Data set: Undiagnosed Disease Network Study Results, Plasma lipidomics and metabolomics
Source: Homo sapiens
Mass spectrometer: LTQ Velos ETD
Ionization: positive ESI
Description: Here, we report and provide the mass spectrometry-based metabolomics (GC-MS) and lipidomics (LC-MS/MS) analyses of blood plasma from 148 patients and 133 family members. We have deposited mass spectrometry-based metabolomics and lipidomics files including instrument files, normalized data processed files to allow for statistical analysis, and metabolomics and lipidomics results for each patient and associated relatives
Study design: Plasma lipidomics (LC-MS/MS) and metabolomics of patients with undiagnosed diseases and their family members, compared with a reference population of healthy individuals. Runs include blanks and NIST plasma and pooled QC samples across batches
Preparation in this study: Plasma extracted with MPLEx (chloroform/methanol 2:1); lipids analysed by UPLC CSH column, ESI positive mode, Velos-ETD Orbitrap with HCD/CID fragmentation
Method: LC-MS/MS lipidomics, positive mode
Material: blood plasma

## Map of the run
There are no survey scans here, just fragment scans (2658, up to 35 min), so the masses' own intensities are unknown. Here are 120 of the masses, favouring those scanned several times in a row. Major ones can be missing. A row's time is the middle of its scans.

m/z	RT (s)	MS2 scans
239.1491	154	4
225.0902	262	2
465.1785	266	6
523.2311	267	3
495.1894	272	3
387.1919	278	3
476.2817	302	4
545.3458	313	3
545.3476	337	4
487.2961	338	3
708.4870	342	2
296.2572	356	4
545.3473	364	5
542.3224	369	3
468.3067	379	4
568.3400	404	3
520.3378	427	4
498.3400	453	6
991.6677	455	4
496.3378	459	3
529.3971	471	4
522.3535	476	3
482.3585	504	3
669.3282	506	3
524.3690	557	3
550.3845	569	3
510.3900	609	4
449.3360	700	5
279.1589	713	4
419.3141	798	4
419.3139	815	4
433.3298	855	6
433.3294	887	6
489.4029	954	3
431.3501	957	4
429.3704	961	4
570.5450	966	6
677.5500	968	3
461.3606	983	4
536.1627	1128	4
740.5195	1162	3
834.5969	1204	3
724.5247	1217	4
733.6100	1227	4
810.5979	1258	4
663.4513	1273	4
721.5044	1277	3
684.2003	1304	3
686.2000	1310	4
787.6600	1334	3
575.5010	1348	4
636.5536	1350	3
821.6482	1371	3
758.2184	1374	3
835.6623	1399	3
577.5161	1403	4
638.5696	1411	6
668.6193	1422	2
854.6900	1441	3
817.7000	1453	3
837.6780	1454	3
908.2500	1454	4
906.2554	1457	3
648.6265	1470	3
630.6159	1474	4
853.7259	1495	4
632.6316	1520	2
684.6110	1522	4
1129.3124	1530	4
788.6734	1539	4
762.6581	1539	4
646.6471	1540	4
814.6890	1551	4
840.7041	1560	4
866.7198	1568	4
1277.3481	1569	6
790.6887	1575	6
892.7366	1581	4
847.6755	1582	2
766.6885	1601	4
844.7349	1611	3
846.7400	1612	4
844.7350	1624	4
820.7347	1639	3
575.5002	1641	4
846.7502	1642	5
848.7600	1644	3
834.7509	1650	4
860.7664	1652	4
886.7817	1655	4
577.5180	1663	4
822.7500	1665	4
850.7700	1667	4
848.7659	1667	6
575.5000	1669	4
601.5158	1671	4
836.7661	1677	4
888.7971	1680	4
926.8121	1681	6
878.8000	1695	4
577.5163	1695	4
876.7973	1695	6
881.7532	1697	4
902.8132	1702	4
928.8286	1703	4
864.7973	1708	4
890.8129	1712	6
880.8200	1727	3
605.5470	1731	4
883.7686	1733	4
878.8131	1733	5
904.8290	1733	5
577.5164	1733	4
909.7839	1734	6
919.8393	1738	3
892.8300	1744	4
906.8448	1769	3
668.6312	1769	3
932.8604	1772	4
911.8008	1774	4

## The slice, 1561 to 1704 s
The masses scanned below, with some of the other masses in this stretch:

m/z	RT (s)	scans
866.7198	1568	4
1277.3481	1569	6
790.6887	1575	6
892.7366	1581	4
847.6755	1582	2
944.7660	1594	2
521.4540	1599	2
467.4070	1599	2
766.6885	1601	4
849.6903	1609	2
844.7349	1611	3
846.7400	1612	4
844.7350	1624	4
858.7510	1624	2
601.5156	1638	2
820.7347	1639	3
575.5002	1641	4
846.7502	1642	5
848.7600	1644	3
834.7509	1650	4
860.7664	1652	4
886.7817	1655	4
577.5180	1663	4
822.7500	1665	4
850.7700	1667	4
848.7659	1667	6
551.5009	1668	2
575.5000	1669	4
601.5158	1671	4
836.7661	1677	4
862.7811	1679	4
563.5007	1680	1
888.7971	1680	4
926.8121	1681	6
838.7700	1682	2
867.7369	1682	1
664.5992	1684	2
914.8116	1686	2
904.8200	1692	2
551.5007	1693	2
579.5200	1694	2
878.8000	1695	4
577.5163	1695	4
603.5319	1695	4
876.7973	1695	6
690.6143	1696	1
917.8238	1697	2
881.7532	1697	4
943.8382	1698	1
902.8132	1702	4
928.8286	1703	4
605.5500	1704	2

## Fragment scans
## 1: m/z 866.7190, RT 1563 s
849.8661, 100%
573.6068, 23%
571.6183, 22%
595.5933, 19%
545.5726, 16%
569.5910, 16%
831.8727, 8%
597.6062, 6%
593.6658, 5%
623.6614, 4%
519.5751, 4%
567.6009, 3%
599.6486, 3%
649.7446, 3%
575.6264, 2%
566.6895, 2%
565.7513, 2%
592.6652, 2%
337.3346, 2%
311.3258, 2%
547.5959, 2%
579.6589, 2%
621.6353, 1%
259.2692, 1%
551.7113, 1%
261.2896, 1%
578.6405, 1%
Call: Ion formula probably C55H96NO6+. Much of the strong signal is not assigned to this ion.

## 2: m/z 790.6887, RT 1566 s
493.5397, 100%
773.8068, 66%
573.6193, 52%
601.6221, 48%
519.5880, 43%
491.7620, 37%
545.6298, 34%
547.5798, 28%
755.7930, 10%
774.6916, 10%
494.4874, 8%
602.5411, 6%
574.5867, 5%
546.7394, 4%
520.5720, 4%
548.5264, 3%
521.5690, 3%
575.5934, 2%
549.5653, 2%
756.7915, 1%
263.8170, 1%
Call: Composition C49H92NO6+; not identified further. A better scan would help confirm this.

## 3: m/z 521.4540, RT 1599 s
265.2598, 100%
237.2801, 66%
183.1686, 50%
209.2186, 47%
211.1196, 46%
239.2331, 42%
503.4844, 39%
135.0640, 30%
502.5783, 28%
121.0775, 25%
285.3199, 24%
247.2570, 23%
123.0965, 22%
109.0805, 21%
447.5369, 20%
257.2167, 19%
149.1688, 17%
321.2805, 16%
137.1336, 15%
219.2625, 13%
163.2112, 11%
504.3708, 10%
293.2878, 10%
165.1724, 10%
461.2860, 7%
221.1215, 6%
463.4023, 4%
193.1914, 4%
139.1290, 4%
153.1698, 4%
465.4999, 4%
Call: Composition C33H61O4+; not identified further. A better scan would help confirm this.

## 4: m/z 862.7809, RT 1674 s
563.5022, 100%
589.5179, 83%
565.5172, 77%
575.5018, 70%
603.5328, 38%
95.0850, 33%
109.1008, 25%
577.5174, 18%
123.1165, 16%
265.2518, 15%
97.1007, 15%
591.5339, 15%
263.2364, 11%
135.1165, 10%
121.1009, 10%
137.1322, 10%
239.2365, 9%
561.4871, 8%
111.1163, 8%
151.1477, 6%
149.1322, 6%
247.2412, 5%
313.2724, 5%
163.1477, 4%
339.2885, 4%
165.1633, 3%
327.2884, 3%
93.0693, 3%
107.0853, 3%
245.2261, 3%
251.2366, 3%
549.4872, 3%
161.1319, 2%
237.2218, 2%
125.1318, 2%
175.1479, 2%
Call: Level 3: TG 51:2 | C54H100O6 | [M+NH4]+. Sum composition; the individual chains are not resolved.
Assigned peaks: 95.0850 C7H11+ | 97.1007 C7H13+ | 109.1008 C8H13+ | 111.1163 C8H15+ | 121.1009 C9H13+ | 123.1165 C9H15+ | 135.1165 C10H15+ | 137.1322 C10H17+ | 149.1322 C11H17+ | 151.1477 C11H19+ | 239.2365 C16H31O+ | 247.2412 C18H31+ | 263.2364 C18H31O+ | 265.2518 C18H33O+ | 313.2724 C19H37O3+ | 561.4871 C36H65O4+ | 563.5022 C36H67O4+ | 565.5172 C36H69O4+ | 575.5018 C37H67O4+ | 577.5174 C37H69O4+ | 589.5179 C38H69O4+ | 591.5339 C38H71O4+ | 603.5328 C39H71O4+

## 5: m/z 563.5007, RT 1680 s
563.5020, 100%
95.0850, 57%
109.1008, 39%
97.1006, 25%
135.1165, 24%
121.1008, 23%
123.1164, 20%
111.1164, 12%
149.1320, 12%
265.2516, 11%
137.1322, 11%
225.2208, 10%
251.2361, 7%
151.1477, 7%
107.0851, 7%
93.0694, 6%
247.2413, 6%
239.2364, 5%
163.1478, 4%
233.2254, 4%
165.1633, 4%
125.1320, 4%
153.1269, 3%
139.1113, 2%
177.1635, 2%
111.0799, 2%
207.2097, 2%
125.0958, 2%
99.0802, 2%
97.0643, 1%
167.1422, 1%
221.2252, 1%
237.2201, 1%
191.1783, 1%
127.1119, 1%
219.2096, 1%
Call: Composition C36H67O4+; not identified further. Class: Glycerolipids.
Assigned peaks: 93.0694 C7H9+ | 95.0850 C7H11+ | 97.1006 C7H13+ | 107.0851 C8H11+ | 109.1008 C8H13+ | 111.1164 C8H15+ | 121.1008 C9H13+ | 123.1164 C9H15+ | 125.1320 C9H17+ | 135.1165 C10H15+ | 137.1322 C10H17+ | 139.1113 C9H15O+ | 149.1320 C11H17+ | 151.1477 C11H19+ | 153.1269 C10H17O+ | 163.1478 C12H19+ | 165.1633 C12H21+ | 177.1635 C13H21+ | 225.2208 C15H29O+ | 233.2254 C17H29+ | 239.2364 C16H31O+ | 247.2413 C18H31+ | 251.2361 C17H31O+ | 265.2516 C18H33O+ | 563.5020 precursor

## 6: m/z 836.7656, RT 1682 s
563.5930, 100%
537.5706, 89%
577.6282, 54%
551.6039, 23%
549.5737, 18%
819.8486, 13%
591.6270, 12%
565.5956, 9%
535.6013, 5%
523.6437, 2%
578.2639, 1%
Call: Composition C52H102NO6+; not identified further. A better scan would help confirm this.

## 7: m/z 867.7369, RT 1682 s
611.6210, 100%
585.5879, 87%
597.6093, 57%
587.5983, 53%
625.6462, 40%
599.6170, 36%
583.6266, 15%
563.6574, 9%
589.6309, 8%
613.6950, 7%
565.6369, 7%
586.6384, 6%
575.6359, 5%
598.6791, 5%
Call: Appears at about the same time as scan 4, and together they fit one molecule, C54H100O6, as [M+NH4]+ there and [M+Na]+ here. So this ion is probably C54H100NaO6+.

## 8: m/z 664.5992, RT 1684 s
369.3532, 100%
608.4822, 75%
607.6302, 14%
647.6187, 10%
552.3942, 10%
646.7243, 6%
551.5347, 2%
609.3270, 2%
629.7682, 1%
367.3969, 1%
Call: Ion formula probably C45H78NO2+. A better scan would help confirm this.

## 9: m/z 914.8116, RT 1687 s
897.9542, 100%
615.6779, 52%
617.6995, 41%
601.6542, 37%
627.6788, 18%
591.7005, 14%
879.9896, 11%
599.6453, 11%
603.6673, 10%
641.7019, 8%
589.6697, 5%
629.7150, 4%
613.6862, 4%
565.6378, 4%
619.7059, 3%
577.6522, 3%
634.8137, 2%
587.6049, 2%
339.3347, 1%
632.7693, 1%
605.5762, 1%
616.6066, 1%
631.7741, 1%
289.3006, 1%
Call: Ion formula probably C58H108NO6+.

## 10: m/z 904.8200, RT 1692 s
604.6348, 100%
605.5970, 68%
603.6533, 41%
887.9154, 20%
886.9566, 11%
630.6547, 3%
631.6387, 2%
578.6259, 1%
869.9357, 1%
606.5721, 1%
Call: Ion formula probably C57H108NO6+. What was isolated is the M+2 isotope of that ion.

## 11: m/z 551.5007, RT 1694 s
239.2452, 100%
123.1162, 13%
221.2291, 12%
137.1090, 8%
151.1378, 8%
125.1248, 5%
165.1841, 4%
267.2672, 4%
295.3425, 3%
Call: Composition C35H67O4+; not identified further. A better scan would help confirm this.

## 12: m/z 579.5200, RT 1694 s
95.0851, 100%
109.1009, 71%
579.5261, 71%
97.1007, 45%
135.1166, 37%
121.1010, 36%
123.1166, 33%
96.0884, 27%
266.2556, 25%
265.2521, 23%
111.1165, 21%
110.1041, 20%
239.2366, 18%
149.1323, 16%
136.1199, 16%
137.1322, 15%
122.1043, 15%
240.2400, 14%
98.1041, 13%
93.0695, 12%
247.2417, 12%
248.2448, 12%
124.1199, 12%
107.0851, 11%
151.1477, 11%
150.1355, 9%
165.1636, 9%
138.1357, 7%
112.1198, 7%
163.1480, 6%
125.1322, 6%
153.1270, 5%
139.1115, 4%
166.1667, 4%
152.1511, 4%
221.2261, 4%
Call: Low-mass fragments fit 165.1636 C12H21+, 163.1480 C12H19+, 153.1270 C10H17O+, 151.1477 C11H19+, 149.1323 C11H17+, 137.1322 C10H17+, 135.1166 C10H15+, 125.1322 C9H17+, 123.1166 C9H15+, 121.1010 C9H13+, 111.1165 C8H15+, 109.1009 C8H13+, 107.0851 C8H11+, 97.1007 C7H13+, 95.0851 C7H11+, 93.0695 C7H9+.

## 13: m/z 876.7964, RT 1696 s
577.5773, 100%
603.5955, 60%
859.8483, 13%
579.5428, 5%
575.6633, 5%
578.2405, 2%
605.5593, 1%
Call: Composition C55H106NO6+; not identified further. Class: Glycerolipids. A better scan would help confirm this.

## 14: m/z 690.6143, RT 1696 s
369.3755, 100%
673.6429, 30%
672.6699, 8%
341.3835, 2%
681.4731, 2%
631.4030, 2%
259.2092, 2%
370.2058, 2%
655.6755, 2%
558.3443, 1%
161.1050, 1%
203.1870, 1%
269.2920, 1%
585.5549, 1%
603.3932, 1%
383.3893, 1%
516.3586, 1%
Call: Ion formula probably C47H80NO2+. A better scan would help confirm this.

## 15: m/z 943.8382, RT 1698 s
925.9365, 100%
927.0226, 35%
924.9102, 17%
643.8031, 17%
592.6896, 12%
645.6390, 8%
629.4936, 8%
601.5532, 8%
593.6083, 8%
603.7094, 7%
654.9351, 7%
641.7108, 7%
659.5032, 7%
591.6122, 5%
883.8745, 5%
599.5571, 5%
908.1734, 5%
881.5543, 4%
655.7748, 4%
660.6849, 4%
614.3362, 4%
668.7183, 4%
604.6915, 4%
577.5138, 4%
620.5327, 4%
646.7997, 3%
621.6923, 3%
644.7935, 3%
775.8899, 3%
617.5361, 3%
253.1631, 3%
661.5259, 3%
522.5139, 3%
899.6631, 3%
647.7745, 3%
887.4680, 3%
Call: Ion formula probably C59H111N2O6+. This ion alone may not settle the call.

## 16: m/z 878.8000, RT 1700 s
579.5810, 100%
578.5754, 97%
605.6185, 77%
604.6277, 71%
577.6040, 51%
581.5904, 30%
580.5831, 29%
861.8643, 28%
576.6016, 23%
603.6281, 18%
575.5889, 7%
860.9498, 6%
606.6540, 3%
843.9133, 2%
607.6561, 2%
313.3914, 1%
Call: Ion formula probably C55H106NO6+. What was isolated is the M+2 isotope of that ion.

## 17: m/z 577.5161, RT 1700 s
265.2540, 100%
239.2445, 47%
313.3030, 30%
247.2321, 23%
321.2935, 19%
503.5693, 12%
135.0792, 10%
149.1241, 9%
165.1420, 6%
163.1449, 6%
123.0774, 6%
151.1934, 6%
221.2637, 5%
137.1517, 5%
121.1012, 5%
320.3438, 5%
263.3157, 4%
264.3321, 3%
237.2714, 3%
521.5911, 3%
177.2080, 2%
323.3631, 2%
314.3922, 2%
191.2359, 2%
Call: Composition C37H69O4+; not identified further. A better scan would help confirm this.

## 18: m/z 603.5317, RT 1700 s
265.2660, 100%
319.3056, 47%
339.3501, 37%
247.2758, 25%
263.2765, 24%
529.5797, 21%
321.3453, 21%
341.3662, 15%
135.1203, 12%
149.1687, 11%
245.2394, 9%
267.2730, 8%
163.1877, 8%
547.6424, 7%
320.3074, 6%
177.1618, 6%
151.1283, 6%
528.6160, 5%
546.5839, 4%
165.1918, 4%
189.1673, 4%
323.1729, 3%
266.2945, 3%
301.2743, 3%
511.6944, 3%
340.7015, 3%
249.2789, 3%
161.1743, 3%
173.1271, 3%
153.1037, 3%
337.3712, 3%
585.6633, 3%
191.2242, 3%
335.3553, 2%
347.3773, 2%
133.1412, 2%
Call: Ion formula probably C39H71O4+.

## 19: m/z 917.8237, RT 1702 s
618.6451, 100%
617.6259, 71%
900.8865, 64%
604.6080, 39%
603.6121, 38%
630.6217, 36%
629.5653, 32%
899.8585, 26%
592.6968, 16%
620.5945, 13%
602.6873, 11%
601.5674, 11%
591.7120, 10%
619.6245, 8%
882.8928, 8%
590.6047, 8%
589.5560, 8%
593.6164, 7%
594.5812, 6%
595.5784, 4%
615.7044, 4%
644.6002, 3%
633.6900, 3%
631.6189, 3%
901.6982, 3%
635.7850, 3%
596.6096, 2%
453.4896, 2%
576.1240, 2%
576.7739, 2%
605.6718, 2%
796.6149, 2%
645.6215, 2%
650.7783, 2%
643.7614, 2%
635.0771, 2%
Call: Ion formula probably C57H109N2O6+. This ion alone may not settle the call.

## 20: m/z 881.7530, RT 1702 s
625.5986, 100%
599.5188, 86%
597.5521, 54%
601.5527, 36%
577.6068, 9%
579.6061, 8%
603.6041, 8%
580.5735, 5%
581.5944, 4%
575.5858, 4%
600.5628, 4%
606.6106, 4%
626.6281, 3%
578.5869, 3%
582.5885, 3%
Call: Composition C55H102NaO6+; not identified further. A better scan would help confirm this.

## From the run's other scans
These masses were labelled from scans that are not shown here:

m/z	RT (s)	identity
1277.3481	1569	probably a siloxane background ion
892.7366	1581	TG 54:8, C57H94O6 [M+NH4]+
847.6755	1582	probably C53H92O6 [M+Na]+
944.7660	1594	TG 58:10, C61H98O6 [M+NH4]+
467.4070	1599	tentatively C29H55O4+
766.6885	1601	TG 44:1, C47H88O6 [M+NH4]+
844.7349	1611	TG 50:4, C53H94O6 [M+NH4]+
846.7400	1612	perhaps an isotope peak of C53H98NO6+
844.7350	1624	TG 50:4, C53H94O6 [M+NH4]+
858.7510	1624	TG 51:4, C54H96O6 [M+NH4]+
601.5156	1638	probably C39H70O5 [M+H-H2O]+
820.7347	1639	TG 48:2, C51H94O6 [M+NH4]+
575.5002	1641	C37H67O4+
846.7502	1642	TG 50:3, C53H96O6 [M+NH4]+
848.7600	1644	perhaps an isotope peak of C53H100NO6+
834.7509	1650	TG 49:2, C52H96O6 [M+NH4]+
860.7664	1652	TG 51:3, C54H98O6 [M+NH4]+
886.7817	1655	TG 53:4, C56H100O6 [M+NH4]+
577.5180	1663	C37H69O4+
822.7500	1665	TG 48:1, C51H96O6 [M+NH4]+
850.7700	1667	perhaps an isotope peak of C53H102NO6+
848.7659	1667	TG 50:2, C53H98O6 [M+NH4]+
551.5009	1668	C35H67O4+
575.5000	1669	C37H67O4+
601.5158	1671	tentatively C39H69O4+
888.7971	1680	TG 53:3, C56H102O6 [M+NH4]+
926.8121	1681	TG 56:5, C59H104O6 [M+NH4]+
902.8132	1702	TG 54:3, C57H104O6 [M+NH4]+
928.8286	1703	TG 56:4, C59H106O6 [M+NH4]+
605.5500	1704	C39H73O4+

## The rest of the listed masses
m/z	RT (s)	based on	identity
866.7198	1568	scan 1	tentatively C55H96NO6+ (the spectrum may be mixed)
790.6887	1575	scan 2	probably C49H92NO6+
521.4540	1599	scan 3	probably C33H61O4+
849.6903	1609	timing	probably [M+Na]+ of the molecule that gives 844.7349 (TG 50:4)
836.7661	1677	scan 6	probably C52H102NO6+
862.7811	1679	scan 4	TG 51:2, C54H100O6 [M+NH4]+
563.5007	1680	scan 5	C36H67O4+
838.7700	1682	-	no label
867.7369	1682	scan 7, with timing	probably [M+Na]+ of the molecule that gives 862.7811 (TG 51:2)
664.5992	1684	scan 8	tentatively C45H78NO2+
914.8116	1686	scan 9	tentatively C58H108NO6+
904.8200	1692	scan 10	perhaps an isotope peak of C57H108NO6+
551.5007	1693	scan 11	probably C35H67O4+
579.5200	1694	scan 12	no label
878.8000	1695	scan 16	perhaps an isotope peak of C55H106NO6+
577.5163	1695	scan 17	probably C37H69O4+
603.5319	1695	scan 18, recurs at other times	tentatively C39H71O4+ (perhaps background, or a peak's tail)
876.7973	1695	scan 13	probably C55H106NO6+
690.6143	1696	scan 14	tentatively C47H80NO2+
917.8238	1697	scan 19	tentatively C57H109N2O6+
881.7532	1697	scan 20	probably C55H102NaO6+
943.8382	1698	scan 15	tentatively C59H111N2O6+

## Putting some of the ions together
- At 1611 s, 2 masses probably come from one molecule, TG 50:4 (C53H94O6): 844.7349 [M+NH4]+ and 849.6903 [M+Na]+.
- At 1679 s, 2 masses probably come from one molecule, TG 51:2 (C54H100O6): 862.7811 [M+NH4]+ and 867.7369 [M+Na]+.